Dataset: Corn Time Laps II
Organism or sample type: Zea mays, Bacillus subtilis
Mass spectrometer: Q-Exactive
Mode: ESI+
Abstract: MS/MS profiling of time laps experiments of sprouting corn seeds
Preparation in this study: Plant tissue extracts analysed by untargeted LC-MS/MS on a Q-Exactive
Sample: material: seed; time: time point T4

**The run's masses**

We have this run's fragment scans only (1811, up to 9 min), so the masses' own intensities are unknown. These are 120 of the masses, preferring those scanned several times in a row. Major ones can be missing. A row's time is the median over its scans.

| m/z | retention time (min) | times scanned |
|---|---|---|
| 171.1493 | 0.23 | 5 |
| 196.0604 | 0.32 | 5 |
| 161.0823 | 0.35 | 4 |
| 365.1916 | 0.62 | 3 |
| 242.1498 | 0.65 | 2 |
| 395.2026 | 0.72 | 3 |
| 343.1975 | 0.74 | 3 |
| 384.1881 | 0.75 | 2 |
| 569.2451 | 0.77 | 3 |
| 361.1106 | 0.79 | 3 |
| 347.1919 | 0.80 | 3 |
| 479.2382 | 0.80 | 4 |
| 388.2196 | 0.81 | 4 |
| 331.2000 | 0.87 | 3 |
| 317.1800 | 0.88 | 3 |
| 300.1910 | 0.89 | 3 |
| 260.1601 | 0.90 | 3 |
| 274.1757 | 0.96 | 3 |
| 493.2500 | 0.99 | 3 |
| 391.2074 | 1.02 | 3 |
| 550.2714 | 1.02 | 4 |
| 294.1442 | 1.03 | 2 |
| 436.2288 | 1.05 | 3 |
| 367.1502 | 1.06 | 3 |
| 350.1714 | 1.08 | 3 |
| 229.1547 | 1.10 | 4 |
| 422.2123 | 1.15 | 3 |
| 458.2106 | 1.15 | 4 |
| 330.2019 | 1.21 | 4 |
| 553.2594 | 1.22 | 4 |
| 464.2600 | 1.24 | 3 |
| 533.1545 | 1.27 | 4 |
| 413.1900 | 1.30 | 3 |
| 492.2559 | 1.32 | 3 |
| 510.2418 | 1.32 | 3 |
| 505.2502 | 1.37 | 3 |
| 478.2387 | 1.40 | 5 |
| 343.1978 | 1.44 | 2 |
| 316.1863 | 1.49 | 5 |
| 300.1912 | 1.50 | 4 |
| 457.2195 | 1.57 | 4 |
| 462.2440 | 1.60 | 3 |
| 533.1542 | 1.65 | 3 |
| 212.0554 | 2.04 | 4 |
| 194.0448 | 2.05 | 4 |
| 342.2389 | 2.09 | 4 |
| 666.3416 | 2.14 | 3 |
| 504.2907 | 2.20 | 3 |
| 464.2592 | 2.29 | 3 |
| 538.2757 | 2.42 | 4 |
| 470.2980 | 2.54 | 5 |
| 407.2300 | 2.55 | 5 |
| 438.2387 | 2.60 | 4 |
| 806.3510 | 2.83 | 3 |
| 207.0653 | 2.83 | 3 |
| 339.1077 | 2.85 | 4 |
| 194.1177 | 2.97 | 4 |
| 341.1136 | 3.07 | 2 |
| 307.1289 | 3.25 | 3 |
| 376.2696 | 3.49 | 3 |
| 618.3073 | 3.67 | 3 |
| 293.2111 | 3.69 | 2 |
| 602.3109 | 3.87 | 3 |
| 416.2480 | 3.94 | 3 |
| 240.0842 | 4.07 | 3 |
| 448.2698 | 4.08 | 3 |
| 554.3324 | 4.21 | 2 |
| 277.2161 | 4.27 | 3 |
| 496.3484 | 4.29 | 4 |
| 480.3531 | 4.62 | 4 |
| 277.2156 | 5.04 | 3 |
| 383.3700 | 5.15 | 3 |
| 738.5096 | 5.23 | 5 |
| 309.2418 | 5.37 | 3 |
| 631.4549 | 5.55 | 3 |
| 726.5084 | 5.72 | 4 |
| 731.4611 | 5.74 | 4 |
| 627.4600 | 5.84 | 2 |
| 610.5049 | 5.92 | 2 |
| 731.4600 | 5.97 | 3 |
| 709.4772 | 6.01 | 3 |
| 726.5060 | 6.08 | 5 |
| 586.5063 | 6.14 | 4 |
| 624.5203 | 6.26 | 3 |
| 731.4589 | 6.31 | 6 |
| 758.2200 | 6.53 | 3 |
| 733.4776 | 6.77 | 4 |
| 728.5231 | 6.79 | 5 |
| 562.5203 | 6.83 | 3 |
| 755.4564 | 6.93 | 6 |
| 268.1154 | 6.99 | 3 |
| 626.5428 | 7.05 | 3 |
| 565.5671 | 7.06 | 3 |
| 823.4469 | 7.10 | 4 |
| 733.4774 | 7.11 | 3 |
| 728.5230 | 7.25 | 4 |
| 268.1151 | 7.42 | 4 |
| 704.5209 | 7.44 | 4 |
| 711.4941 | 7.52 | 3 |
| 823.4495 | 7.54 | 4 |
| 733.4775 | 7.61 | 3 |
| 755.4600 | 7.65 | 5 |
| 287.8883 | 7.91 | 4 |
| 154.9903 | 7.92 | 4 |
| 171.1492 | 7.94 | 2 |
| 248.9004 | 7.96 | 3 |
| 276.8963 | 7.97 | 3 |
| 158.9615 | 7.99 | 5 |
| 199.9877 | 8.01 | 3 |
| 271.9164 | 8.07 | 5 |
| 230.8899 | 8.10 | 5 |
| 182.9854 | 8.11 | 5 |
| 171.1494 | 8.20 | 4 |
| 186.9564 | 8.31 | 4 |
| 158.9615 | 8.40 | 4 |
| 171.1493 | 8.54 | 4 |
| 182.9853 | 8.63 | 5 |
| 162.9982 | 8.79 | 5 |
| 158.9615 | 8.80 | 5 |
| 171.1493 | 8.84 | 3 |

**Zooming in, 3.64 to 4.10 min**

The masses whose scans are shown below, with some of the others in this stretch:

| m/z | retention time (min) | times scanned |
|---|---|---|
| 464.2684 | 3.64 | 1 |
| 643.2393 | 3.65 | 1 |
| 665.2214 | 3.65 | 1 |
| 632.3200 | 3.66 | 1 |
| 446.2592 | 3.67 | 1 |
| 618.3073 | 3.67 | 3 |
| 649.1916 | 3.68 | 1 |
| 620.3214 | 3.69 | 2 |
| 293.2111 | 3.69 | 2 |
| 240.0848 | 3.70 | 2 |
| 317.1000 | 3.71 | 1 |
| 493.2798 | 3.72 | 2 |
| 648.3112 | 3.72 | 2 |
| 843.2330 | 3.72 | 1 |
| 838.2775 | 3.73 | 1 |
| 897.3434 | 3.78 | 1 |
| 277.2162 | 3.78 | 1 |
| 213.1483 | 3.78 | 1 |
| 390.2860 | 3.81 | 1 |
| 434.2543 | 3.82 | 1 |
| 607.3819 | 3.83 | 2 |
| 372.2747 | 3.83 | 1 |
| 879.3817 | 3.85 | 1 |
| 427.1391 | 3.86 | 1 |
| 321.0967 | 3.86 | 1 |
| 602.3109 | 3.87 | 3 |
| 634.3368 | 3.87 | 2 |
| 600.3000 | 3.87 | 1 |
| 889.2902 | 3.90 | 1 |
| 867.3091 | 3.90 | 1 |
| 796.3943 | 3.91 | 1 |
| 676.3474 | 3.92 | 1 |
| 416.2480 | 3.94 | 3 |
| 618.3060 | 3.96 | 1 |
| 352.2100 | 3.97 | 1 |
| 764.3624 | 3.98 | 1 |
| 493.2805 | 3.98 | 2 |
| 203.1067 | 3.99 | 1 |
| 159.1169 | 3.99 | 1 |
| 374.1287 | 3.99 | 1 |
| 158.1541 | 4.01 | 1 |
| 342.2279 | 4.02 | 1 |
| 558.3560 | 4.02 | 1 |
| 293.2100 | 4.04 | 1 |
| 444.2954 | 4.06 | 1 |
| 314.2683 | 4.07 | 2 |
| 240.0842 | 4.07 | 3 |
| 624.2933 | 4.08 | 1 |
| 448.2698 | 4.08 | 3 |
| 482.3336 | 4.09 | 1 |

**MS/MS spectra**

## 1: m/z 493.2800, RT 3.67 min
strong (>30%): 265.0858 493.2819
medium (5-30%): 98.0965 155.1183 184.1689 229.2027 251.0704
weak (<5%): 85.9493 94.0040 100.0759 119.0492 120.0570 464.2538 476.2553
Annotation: [M+H]+ of C28H36N4O4; a weak lead is O=C1C2c3cc(ccc3OC2c2ccc(O)cc2)C2CC(O)=NCCCN1CCCCNCCCN2 or something close to it.
Fragment ions:
- 94.0040 C3N3O+
- 98.0965 C6H12N+
- 100.0759 C5H10NO+
- 119.0492 C8H7O+
- 155.1183 C8H15N2O+
- 184.1689 C11H22NO+
- 229.2027 C11H25N4O+
- 251.0704 C16H11O3+
- 265.0858 C17H13O3+
- 464.2538 C27H34N3O4+ loss of CH3N
- 476.2553 C28H34N3O4+ loss of NH3
- 493.2819 C28H37N4O4+ (precursor)
Structure candidates for C28H36N4O4 [M+H]+, most likely first:
- 0.35 O=C1C2c3cc(ccc3OC2c2ccc(O)cc2)C2CC(O)=NCCCN1CCCCNCCCN2
- 0.12 O=C1CC2NCCCNCCCCN(CCCN1)C(=O)C=Cc1ccc(O)c(c1)Oc1ccc2cc1
- 0.11 O=C1CC2NCCCNCCCCN(CCCN1)C(=O)C1c3c(cccc32)OC1c1ccc(O)cc1
- 0.06 O=C1CC2NCCCCNCCCN(CCCN1)C(=O)C1c3cc2ccc3OC1c1ccc(O)cc1
- 0.36 none of these

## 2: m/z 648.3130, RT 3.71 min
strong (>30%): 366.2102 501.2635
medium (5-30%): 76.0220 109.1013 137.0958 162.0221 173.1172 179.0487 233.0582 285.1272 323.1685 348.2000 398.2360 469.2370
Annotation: Fragments with one fitting formula: 109.1013 C8H13+.

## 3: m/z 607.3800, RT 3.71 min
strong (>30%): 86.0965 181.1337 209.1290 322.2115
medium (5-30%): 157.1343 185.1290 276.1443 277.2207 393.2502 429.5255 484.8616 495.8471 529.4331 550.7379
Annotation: Tentative composition C30H51N6O7+.
Fragment ions:
- 86.0965 C5H12N+
- 157.1343 C8H17N2O+
- 181.1337 C10H17N2O+
- 185.1290 C9H17N2O2+
- 209.1290 C11H17N2O2+
- 322.2115 C17H28N3O3+
- 393.2502 C20H33N4O4+
Structure candidates for C30H50N6O7 [M+H]+, most likely first:
- 0.10 fusahexin, CC(C)CC1NC(=O)C(C)NC(=O)C(CC(C)C)NC(=O)C(CC(C)C)NC(=O)C2CCC3OC(C)C(NC1=O)C(=O)N32
- 0.07 CCC(C)C1NC(=O)C2CC=CN2C(=O)C(C(C)O)NC(=O)C(CC(C)C)NC(=O)C(C)NC(=O)C(CC(C)C)NC1=O (in silico)
- 0.83 none of these

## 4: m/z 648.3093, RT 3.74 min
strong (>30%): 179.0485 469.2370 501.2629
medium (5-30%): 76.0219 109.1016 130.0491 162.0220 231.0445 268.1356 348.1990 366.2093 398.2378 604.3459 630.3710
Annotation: Fragments with one fitting formula: 130.0491 C5H8NO3+, 109.1016 C8H13+.

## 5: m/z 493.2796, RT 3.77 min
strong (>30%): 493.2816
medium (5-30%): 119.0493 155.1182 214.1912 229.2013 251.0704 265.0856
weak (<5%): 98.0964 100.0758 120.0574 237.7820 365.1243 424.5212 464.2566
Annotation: [M+H]+ of C28H36N4O4; a weak lead is O=C1C2c3cc(ccc3OC2c2ccc(O)cc2)C2CC(O)=NCCCN1CCCCNCCCN2 or something close to it.
Fragment ions:
- 98.0964 C6H12N+
- 100.0758 C5H10NO+
- 119.0493 C8H7O+
- 120.0574 C8H8O+•
- 155.1182 C8H15N2O+
- 214.1912 C11H24N3O+
- 229.2013 C11H25N4O+
- 251.0704 C16H11O3+
- 265.0856 C17H13O3+
- 365.1243 C19H17N4O4+
- 464.2566 C27H34N3O4+ loss of CH3N
- 493.2816 C28H37N4O4+ (precursor)
Structure candidates for C28H36N4O4 [M+H]+, most likely first:
- 0.35 O=C1C2c3cc(ccc3OC2c2ccc(O)cc2)C2CC(O)=NCCCN1CCCCNCCCN2
- 0.12 O=C1CC2NCCCNCCCCN(CCCN1)C(=O)C=Cc1ccc(O)c(c1)Oc1ccc2cc1
- 0.11 O=C1CC2NCCCNCCCCN(CCCN1)C(=O)C1c3c(cccc32)OC1c1ccc(O)cc1
- 0.06 O=C1CC2NCCCCNCCCN(CCCN1)C(=O)C1c3cc2ccc3OC1c1ccc(O)cc1
- 0.36 none of these

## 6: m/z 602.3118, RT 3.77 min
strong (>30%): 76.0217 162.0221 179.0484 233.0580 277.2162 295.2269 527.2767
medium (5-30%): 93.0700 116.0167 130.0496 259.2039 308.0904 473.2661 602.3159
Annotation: Ion C28H48N3O9S+, likely [M+H]+ of C28H47N3O9S; structure open.
Fragment ions:
- 76.0217 C2H6NS+
- 93.0700 C7H9+
- 116.0167 C4H6NOS+
- 130.0496 C5H8NO3+
- 162.0221 C5H8NO3S+
- 233.0580 C8H13N2O4S+
- 277.2162 C18H29O2+
- 295.2269 C18H31O3+
- 527.2767 C26H43N2O7S+ loss of C2H5NO2
- 602.3159 C28H48N3O9S+ (precursor)
Structure candidates for C28H47N3O9S [M+H]+, most likely first:
- 0.06 CCCCCC(=O)CC(C=CCCCCCCCC(=O)O)SCC(NC(=O)CCC(N)C(=O)O)C(=O)NCC(=O)O (in silico)
- 0.06 CCCCCC=CC(CC(=O)CCCCCCCC(=O)O)SCC(NC(=O)CCC(N)C(=O)O)C(=O)NCC(=O)O (in silico)
- 0.88 none of these

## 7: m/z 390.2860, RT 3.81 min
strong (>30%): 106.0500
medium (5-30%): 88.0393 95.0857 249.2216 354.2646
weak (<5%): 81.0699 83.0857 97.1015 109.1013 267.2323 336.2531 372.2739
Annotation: Ion C20H40NO6+, likely [M+H]+ of C20H39NO6; structure open.
Fragment ions:
- 88.0393 C3H6NO2+
- 95.0857 C7H11+
- 97.1015 C7H13+
- 106.0500 C3H8NO3+
- 109.1013 C8H13+
- 249.2216 C17H29O+
- 336.2531 C20H34NO3+ loss of 3 H2O
- 354.2646 C20H36NO4+ loss of 2 H2O

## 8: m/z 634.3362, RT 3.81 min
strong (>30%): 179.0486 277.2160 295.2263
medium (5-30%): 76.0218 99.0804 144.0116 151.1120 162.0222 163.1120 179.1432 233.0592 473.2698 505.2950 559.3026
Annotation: Ion C29H52N3O10S+, likely [M+H]+ of C29H51N3O10S; structure open. Likely class: Carboxylic acids and derivatives. This scan alone may not settle the call.
Fragment ions:
- 76.0218 C2H6NS+
- 99.0804 C6H11O+
- 144.0116 C5H6NO2S+
- 151.1120 C10H15O+
- 162.0222 C5H8NO3S+
- 163.1120 C11H15O+
- 179.1432 C12H19O+
- 277.2160 C18H29O2+
- 295.2263 C18H31O3+
- 505.2950 C24H45N2O7S+
- 559.3026 C27H47N2O8S+ loss of C2H5NO2
Structure candidates for C29H51N3O10S [M+H]+, most likely first:
- 0.10 CCCCCC(O)C(CC(=O)CCCCCCCCC(=O)OC)SCC(NC(=O)CCC(N)C(=O)O)C(=O)NCC(=O)O (in silico)
- 0.03 CCCCCC(=O)CC(SCC(NC(=O)CCC(N)C(=O)O)C(=O)NCC(=O)O)C(O)CCCCCCCCC(=O)OC (in silico)
- 0.87 none of these

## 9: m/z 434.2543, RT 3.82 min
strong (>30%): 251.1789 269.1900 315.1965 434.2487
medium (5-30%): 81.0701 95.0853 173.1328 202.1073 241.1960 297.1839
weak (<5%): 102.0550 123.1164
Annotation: Composition C24H36NO6+; not identified further.
Fragment ions:
- 81.0701 C6H9+
- 95.0853 C7H11+
- 102.0550 C4H8NO2+
- 123.1164 C9H15+
- 173.1328 C13H17+
- 202.1073 C9H16NO4+
- 241.1960 C18H25+
- 251.1789 C19H23+
- 269.1900 C19H25O+
- 297.1839 C20H25O2+
- 315.1965 C20H27O3+

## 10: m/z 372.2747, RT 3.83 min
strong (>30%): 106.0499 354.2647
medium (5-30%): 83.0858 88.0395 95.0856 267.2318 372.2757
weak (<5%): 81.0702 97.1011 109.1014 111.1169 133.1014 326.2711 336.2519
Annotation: Elutes with scan 7, and together they fit one molecule, C20H39NO6, as [M+H]+ there and [M+H-H2O]+ here. So this ion is probably C20H38NO5+.
Fragment ions:
- 83.0858 C6H11+
- 88.0395 C3H6NO2+
- 95.0856 C7H11+
- 97.1011 C7H13+
- 106.0499 C3H8NO3+
- 111.1169 C8H15+
- 267.2318 C17H31O2+
- 336.2519 C20H34NO3+ loss of 2 H2O
- 354.2647 C20H36NO4+ loss of H2O
- 372.2757 C20H38NO5+ (precursor)

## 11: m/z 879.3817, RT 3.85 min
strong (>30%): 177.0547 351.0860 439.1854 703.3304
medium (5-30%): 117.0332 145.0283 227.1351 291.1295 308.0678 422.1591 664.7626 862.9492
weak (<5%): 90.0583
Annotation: Ion C48H55N4O12+, likely [M+H]+ of C48H54N4O12; structure open. This scan alone may not settle the call.
Fragment ions:
- 117.0332 C8H5O+
- 145.0283 C9H5O2+
- 177.0547 C10H9O3+
- 227.1351 C6H19N4O5+
- 291.1295 C10H19N4O6+
- 308.0678 C16H10N3O4+
- 422.1591 C24H24NO6+
- 439.1854 C24H27N2O6+
Structure candidates for C48H54N4O12 [M+H]+, most likely first:
- 0.11 COc1cc(C=CC(=O)NCCCCNC(=O)C=Cc2cc(OC)c3c(c2)C(C(=O)NCCCCNC(=O)C=Cc2ccc(O)c(OC)c2)C(c2ccc(O)c(OC)c2)O3)ccc1O (in silico)
- 0.89 none of these

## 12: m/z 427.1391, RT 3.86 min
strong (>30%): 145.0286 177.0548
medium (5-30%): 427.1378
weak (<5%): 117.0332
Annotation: Tentative composition C23H23O8+.
Fragment ions:
- 117.0332 C8H5O+
- 145.0286 C9H5O2+
- 177.0548 C10H9O3+
- 427.1378 C23H23O8+ (precursor)
Structure candidates, most likely first:
- 0.24 Diferuloyl glycerol, COc1cc(C=CC(=O)OCC(O)COC(=O)C=Cc2ccc(O)c(OC)c2)ccc1O as [M+H-H2O]+
- 0.05 COc1cc(C=CC(=O)C(CC(=O)O)=C(O)C=Cc2ccc(O)c(OC)c2)ccc1O as [M+H]+
- 0.04 1,2-diferuloyl-glycerol, COc1cc(C=CC(=O)OCC(CO)OC(=O)C=Cc2ccc(O)c(OC)c2)ccc1O as [M+H-H2O]+
- 0.67 none of these

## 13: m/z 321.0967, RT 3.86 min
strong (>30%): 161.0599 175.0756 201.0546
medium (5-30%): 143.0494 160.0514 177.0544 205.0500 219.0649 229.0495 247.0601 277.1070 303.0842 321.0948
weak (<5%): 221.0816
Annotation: Composition C16H17O7+; not identified further.
Fragment ions:
- 143.0494 C10H7O+
- 161.0599 C10H9O2+
- 175.0756 C11H11O2+
- 177.0544 C10H9O3+
- 201.0546 C12H9O3+
- 205.0500 C11H9O4+
- 219.0649 C12H11O4+
- 221.0816 C12H13O4+
- 229.0495 C13H9O4+ loss of C3H8O3
- 247.0601 C13H11O5+ loss of C3H6O2
- 277.1070 C15H17O5+ loss of CO2
- 321.0948 C16H17O7+ (precursor)

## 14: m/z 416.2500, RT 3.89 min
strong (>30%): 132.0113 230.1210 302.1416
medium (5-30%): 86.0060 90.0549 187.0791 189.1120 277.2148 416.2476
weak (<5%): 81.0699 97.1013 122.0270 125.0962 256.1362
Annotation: Tentative composition C18H34N5O6+. This spectrum alone may not be enough to confirm it.

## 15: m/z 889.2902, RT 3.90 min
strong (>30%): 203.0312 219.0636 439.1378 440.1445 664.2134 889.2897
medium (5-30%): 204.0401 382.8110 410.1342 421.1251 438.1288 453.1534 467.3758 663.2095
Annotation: Ion C44H50NaO18+, likely [M+Na]+ of C44H50O18; structure open.
Fragment ions:
- 203.0312 C9H8NaO4+
- 219.0636 C10H12NaO4+
- 421.1251 C22H22NaO7+
- 889.2897 C44H50NaO18+ (precursor)
Structure candidates for C44H50O18 [M+Na]+, most likely first:
- 0.20 COc1cc(C(=O)C(CO)Oc2c(OC)cc(C3OCC4C(c5cc(OC)c(OC(CO)C(=O)c6cc(OC)c(O)c(OC)c6)c(OC)c5)OCC34)cc2OC)cc(OC)c1O (in silico)
- 0.80 none of these

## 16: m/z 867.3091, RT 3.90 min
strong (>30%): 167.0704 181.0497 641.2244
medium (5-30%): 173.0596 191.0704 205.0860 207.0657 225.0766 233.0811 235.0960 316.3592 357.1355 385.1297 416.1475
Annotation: Elutes with scan 15, and the two masses fit one molecule, C44H50O18, as [M+Na]+ there and [M+H]+ here. That would make the ion C44H51O18+.
Fragment ions:
- 167.0704 C9H11O3+
- 173.0596 C11H9O2+
- 181.0497 C9H9O4+
- 191.0704 C11H11O3+
- 205.0860 C12H13O3+
- 207.0657 C11H11O4+
- 225.0766 C11H13O5+
- 233.0811 C13H13O4+
- 235.0960 C13H15O4+
- 357.1355 C20H21O6+
- 385.1297 C21H21O7+
- 641.2244 C33H37O13+
Structure candidates for C44H50O18 [M+H]+, most likely first:
- 0.13 COc1cc(C(=O)C(CO)Oc2c(OC)cc(C3OCC4C(c5cc(OC)c(OC(CO)C(=O)c6cc(OC)c(O)c(OC)c6)c(OC)c5)OCC34)cc2OC)cc(OC)c1O (in silico)
- 0.87 none of these

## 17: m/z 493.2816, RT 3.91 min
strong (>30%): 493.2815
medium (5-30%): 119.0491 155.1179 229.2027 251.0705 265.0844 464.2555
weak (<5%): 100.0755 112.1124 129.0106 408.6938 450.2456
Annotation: [M+H]+ of C28H36N4O4; a weak lead is O=C1C2c3cc(ccc3OC2c2ccc(O)cc2)C2CC(O)=NCCCN1CCCCNCCCN2 or something close to it.
Fragment ions:
- 100.0755 C5H10NO+
- 112.1124 C7H14N+
- 119.0491 C8H7O+
- 155.1179 C8H15N2O+
- 229.2027 C11H25N4O+
- 251.0705 C16H11O3+
- 464.2555 C27H34N3O4+ loss of CH3N
- 493.2815 C28H37N4O4+ (precursor)
Structure candidates for C28H36N4O4 [M+H]+, most likely first:
- 0.35 O=C1C2c3cc(ccc3OC2c2ccc(O)cc2)C2CC(O)=NCCCN1CCCCNCCCN2
- 0.12 O=C1CC2NCCCNCCCCN(CCCN1)C(=O)C=Cc1ccc(O)c(c1)Oc1ccc2cc1
- 0.11 O=C1CC2NCCCNCCCCN(CCCN1)C(=O)C1c3c(cccc32)OC1c1ccc(O)cc1
- 0.06 O=C1CC2NCCCCNCCCN(CCCN1)C(=O)C1c3cc2ccc3OC1c1ccc(O)cc1
- 0.36 none of these

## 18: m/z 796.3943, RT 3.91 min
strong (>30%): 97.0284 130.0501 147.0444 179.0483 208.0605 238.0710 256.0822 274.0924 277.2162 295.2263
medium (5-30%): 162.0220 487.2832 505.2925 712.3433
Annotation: Fragments with one fitting formula: 130.0501 C5H8NO3+.

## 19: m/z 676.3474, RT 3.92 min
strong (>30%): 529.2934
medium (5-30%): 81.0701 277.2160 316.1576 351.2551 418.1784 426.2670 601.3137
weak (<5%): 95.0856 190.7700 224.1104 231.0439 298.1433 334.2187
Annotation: Losses from the precursor: C2H5NO2 to 601.3137. Fragments with one fitting formula: 81.0701 C6H9+.

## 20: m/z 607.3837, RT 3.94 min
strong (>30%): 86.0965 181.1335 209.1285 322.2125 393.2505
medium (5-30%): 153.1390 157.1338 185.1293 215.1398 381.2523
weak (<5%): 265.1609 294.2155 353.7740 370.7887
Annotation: Tentative composition C30H51N6O7+.
Fragment ions:
- 86.0965 C5H12N+
- 153.1390 C9H17N2+
- 157.1338 C8H17N2O+
- 181.1335 C10H17N2O+
- 185.1293 C9H17N2O2+
- 209.1285 C11H17N2O2+
- 215.1398 C10H19N2O3+
- 322.2125 C17H28N3O3+
- 393.2505 C20H33N4O4+
Structure candidates for C30H50N6O7 [M+H]+, most likely first:
- 0.10 fusahexin, CC(C)CC1NC(=O)C(C)NC(=O)C(CC(C)C)NC(=O)C(CC(C)C)NC(=O)C2CCC3OC(C)C(NC1=O)C(=O)N32
- 0.07 CCC(C)C1NC(=O)C2CC=CN2C(=O)C(C(C)O)NC(=O)C(CC(C)C)NC(=O)C(C)NC(=O)C(CC(C)C)NC1=O (in silico)
- 0.83 none of these

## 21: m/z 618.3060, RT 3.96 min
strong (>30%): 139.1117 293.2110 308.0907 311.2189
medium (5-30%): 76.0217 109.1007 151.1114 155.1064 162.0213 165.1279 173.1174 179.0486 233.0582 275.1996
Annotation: Tentative composition C28H48N3O10S+. Likely class: Carboxylic acids and derivatives.
Fragment ions:
- 76.0217 C2H6NS+
- 109.1007 C8H13+
- 139.1117 C9H15O+
- 151.1114 C10H15O+
- 155.1064 C9H15O2+
- 165.1279 C11H17O+
- 173.1174 C9H17O3+
- 233.0582 C8H13N2O4S+
- 275.1996 C18H27O2+
- 293.2110 C18H29O3+
- 311.2189 C13H31N2O6+

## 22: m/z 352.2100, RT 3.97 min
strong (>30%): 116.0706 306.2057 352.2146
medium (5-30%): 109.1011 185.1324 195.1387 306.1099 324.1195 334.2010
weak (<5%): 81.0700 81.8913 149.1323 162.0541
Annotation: Ion C19H30NO5+, likely [M+H]+ of C19H29NO5; structure open. Likely class: Carboxylic acids and derivatives.
Fragment ions:
- 109.1011 C8H13+
- 116.0706 C5H10NO2+
- 162.0541 C9H8NO2+
- 185.1324 C14H17+
- 195.1387 C12H19O2+
- 306.2057 C18H28NO3+ loss of CH2O2
- 334.2010 C19H28NO4+ loss of H2O
- 352.2146 C19H30NO5+ (precursor)

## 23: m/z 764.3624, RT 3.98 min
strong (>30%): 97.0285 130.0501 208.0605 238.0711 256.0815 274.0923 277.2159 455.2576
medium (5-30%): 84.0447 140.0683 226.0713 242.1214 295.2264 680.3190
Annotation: Fragments with one fitting formula: 130.0501 C5H8NO3+, 84.0447 C4H6NO+.

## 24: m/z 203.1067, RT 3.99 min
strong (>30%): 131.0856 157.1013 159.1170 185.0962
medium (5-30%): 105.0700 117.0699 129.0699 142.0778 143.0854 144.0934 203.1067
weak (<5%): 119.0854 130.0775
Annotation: Composition C13H15O2+; not identified further.
Fragment ions:
- 105.0700 C8H9+ loss of C5H6O2
- 117.0699 C9H9+ loss of C4H6O2
- 119.0854 C9H11+ loss of C4H4O2
- 129.0699 C10H9+ loss of C3H6O2
- 131.0856 C10H11+ loss of C3H4O2
- 143.0854 C11H11+ loss of C2H4O2
- 144.0934 C11H12+•
- 157.1013 C12H13+ loss of CH2O2
- 159.1170 C12H15+ loss of CO2
- 185.0962 C13H13O+ loss of H2O
- 203.1067 C13H15O2+ (precursor)

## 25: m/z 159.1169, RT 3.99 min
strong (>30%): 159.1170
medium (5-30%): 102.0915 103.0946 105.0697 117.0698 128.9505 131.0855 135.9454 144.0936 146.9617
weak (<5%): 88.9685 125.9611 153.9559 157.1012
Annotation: Tentative composition C12H15+.

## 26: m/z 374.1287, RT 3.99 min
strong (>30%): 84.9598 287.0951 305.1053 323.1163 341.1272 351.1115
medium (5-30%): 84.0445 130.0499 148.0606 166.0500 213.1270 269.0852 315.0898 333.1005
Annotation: Reads as metal adduct ion.

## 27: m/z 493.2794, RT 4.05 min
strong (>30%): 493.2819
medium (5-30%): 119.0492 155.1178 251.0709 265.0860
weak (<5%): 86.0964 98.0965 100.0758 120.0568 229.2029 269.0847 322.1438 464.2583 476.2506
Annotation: [M+H]+ of C28H36N4O4; a weak lead is O=C1C2c3cc(ccc3OC2c2ccc(O)cc2)C2CC(O)=NCCCN1CCCCNCCCN2 or something close to it.
Fragment ions:
- 86.0964 C5H12N+
- 98.0965 C6H12N+
- 100.0758 C5H10NO+
- 119.0492 C8H7O+
- 120.0568 C8H8O+•
- 155.1178 C8H15N2O+
- 229.2029 C11H25N4O+
- 251.0709 C16H11O3+
- 265.0860 C17H13O3+
- 269.0847 C19H11NO+•
- 322.1438 C20H20NO3+
- 493.2819 C28H37N4O4+ (precursor)
Structure candidates for C28H36N4O4 [M+H]+, most likely first:
- 0.35 O=C1C2c3cc(ccc3OC2c2ccc(O)cc2)C2CC(O)=NCCCN1CCCCNCCCN2
- 0.12 O=C1CC2NCCCNCCCCN(CCCN1)C(=O)C=Cc1ccc(O)c(c1)Oc1ccc2cc1
- 0.11 O=C1CC2NCCCNCCCCN(CCCN1)C(=O)C1c3c(cccc32)OC1c1ccc(O)cc1
- 0.06 O=C1CC2NCCCCNCCCN(CCCN1)C(=O)C1c3cc2ccc3OC1c1ccc(O)cc1
- 0.36 none of these

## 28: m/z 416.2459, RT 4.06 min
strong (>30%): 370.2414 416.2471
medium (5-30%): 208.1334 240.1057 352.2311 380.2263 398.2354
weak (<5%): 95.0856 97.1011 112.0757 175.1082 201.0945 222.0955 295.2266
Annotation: Tentative composition C21H38NO5S+.
Fragment ions:
- 95.0856 C7H11+
- 97.1011 C7H13+
- 112.0757 C6H10NO+
- 208.1334 C12H18NO2+
- 222.0955 C12H16NOS+
- 240.1057 C12H18NO2S+
- 295.2266 C18H31O3+
- 352.2311 C20H34NO2S+ loss of CH2O2 + H2O
- 370.2414 C20H36NO3S+ loss of CH2O2
- 380.2263 C21H34NO3S+ loss of 2 H2O
- 398.2354 C21H36NO4S+ loss of H2O
- 416.2471 C21H38NO5S+ (precursor)

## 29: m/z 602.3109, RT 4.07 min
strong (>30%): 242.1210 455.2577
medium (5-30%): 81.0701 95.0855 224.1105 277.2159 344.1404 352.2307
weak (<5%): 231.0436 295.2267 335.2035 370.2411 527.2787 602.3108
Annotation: Tentative composition C28H48N3O9S+. This scan alone may not settle the call.
Fragment ions:
- 81.0701 C6H9+
- 95.0855 C7H11+
- 224.1105 C12H18NOS+
- 242.1210 C12H20NO2S+
- 277.2159 C18H29O2+
- 335.2035 C20H31O2S+
- 344.1404 C15H24N2O5S+•
- 352.2307 C20H34NO2S+
- 370.2411 C20H36NO3S+
- 455.2577 C23H39N2O5S+
- 527.2787 C26H43N2O7S+ loss of C2H5NO2
- 602.3108 C28H48N3O9S+ (precursor)

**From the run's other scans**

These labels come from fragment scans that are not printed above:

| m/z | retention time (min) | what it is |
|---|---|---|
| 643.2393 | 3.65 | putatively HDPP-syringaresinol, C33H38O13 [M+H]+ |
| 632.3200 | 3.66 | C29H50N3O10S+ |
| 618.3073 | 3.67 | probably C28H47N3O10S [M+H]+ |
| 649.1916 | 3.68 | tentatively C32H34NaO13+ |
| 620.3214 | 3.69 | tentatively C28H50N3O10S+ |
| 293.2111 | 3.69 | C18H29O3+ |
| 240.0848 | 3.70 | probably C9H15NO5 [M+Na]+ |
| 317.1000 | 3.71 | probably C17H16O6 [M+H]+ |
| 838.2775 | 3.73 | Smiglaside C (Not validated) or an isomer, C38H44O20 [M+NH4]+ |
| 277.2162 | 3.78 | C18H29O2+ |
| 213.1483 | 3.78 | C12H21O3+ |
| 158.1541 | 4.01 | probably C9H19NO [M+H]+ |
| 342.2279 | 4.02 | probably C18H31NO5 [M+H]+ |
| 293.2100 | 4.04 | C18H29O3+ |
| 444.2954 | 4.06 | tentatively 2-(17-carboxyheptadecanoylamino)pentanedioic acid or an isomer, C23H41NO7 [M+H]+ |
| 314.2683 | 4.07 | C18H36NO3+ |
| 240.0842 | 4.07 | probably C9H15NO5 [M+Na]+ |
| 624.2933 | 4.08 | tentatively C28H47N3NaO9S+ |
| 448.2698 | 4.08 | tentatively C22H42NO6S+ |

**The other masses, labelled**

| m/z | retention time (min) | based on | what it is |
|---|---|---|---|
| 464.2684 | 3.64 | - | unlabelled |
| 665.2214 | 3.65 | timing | probably [M+Na]+ of the molecule that gives 643.2393 (putatively HDPP-syringaresinol) |
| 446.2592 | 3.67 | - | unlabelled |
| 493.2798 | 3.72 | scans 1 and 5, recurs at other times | tentatively O=C1C2c3cc(ccc3OC2c2ccc(O)cc2)C2CC(O)=NCCCN1CCCCNCCCN2 or an isomer, C28H36N4O4 [M+H]+ (perhaps background, or a peak's tail) |
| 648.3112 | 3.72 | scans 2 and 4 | unlabelled |
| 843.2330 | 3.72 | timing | probably [M+Na]+ of the molecule that gives 838.2775 (Smiglaside C (Not validated) or an isomer) |
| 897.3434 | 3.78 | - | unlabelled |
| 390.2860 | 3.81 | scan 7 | probably C20H39NO6 [M+H]+ |
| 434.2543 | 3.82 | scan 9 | C24H36NO6+ |
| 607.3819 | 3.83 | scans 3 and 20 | tentatively C30H51N6O7+ |
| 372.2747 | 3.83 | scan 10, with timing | probably [M+H-H2O]+ of the molecule that gives 390.2860 (C20H39NO6) |
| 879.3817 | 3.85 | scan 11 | probably C48H54N4O12 [M+H]+ |
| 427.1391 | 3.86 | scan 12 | tentatively C23H23O8+ |
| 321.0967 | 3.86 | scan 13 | C16H17O7+ |
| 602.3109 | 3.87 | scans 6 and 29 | probably C28H47N3O9S [M+H]+ |
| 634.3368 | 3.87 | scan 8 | probably C29H51N3O10S [M+H]+ |
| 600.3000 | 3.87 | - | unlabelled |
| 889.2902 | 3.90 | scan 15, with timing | probably [M+Na]+ of the molecule that gives 867.3091 (C44H50O18) |
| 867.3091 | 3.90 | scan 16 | probably C44H50O18 [M+H]+ |
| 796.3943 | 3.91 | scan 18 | unlabelled |
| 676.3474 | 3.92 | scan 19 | unlabelled |
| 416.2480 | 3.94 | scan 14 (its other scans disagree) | tentatively C18H34N5O6+ |
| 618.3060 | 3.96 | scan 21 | tentatively C28H48N3O10S+ |
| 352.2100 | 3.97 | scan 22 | probably C19H29NO5 [M+H]+ |
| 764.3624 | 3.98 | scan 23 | unlabelled |
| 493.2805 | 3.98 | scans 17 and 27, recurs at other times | tentatively O=C1C2c3cc(ccc3OC2c2ccc(O)cc2)C2CC(O)=NCCCN1CCCCNCCCN2 or an isomer, C28H36N4O4 [M+H]+ (perhaps background, or a peak's tail) |
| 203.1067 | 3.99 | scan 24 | C13H15O2+ |
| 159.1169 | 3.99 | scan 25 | tentatively C12H15+ |
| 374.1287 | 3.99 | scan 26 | probably a metal adduct ion |
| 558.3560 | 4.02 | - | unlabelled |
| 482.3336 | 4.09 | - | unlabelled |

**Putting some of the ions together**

- At 3.65 min, 2 masses probably come from one molecule, putatively HDPP-syringaresinol (C33H38O13): 643.2393 [M+H]+ and 665.2214 [M+Na]+.
- At 3.73 min, 2 masses probably come from one molecule, Smiglaside C (Not validated) or an isomer (C38H44O20): 838.2775 [M+NH4]+ and 843.2330 [M+Na]+.
- At 3.81 min, 2 masses probably come from one molecule, C20H39NO6: 390.2860 [M+H]+ and 372.2747 [M+H-H2O]+.
- At 3.90 min, 2 masses probably come from one molecule, C44H50O18: 867.3091 [M+H]+ and 889.2902 [M+Na]+.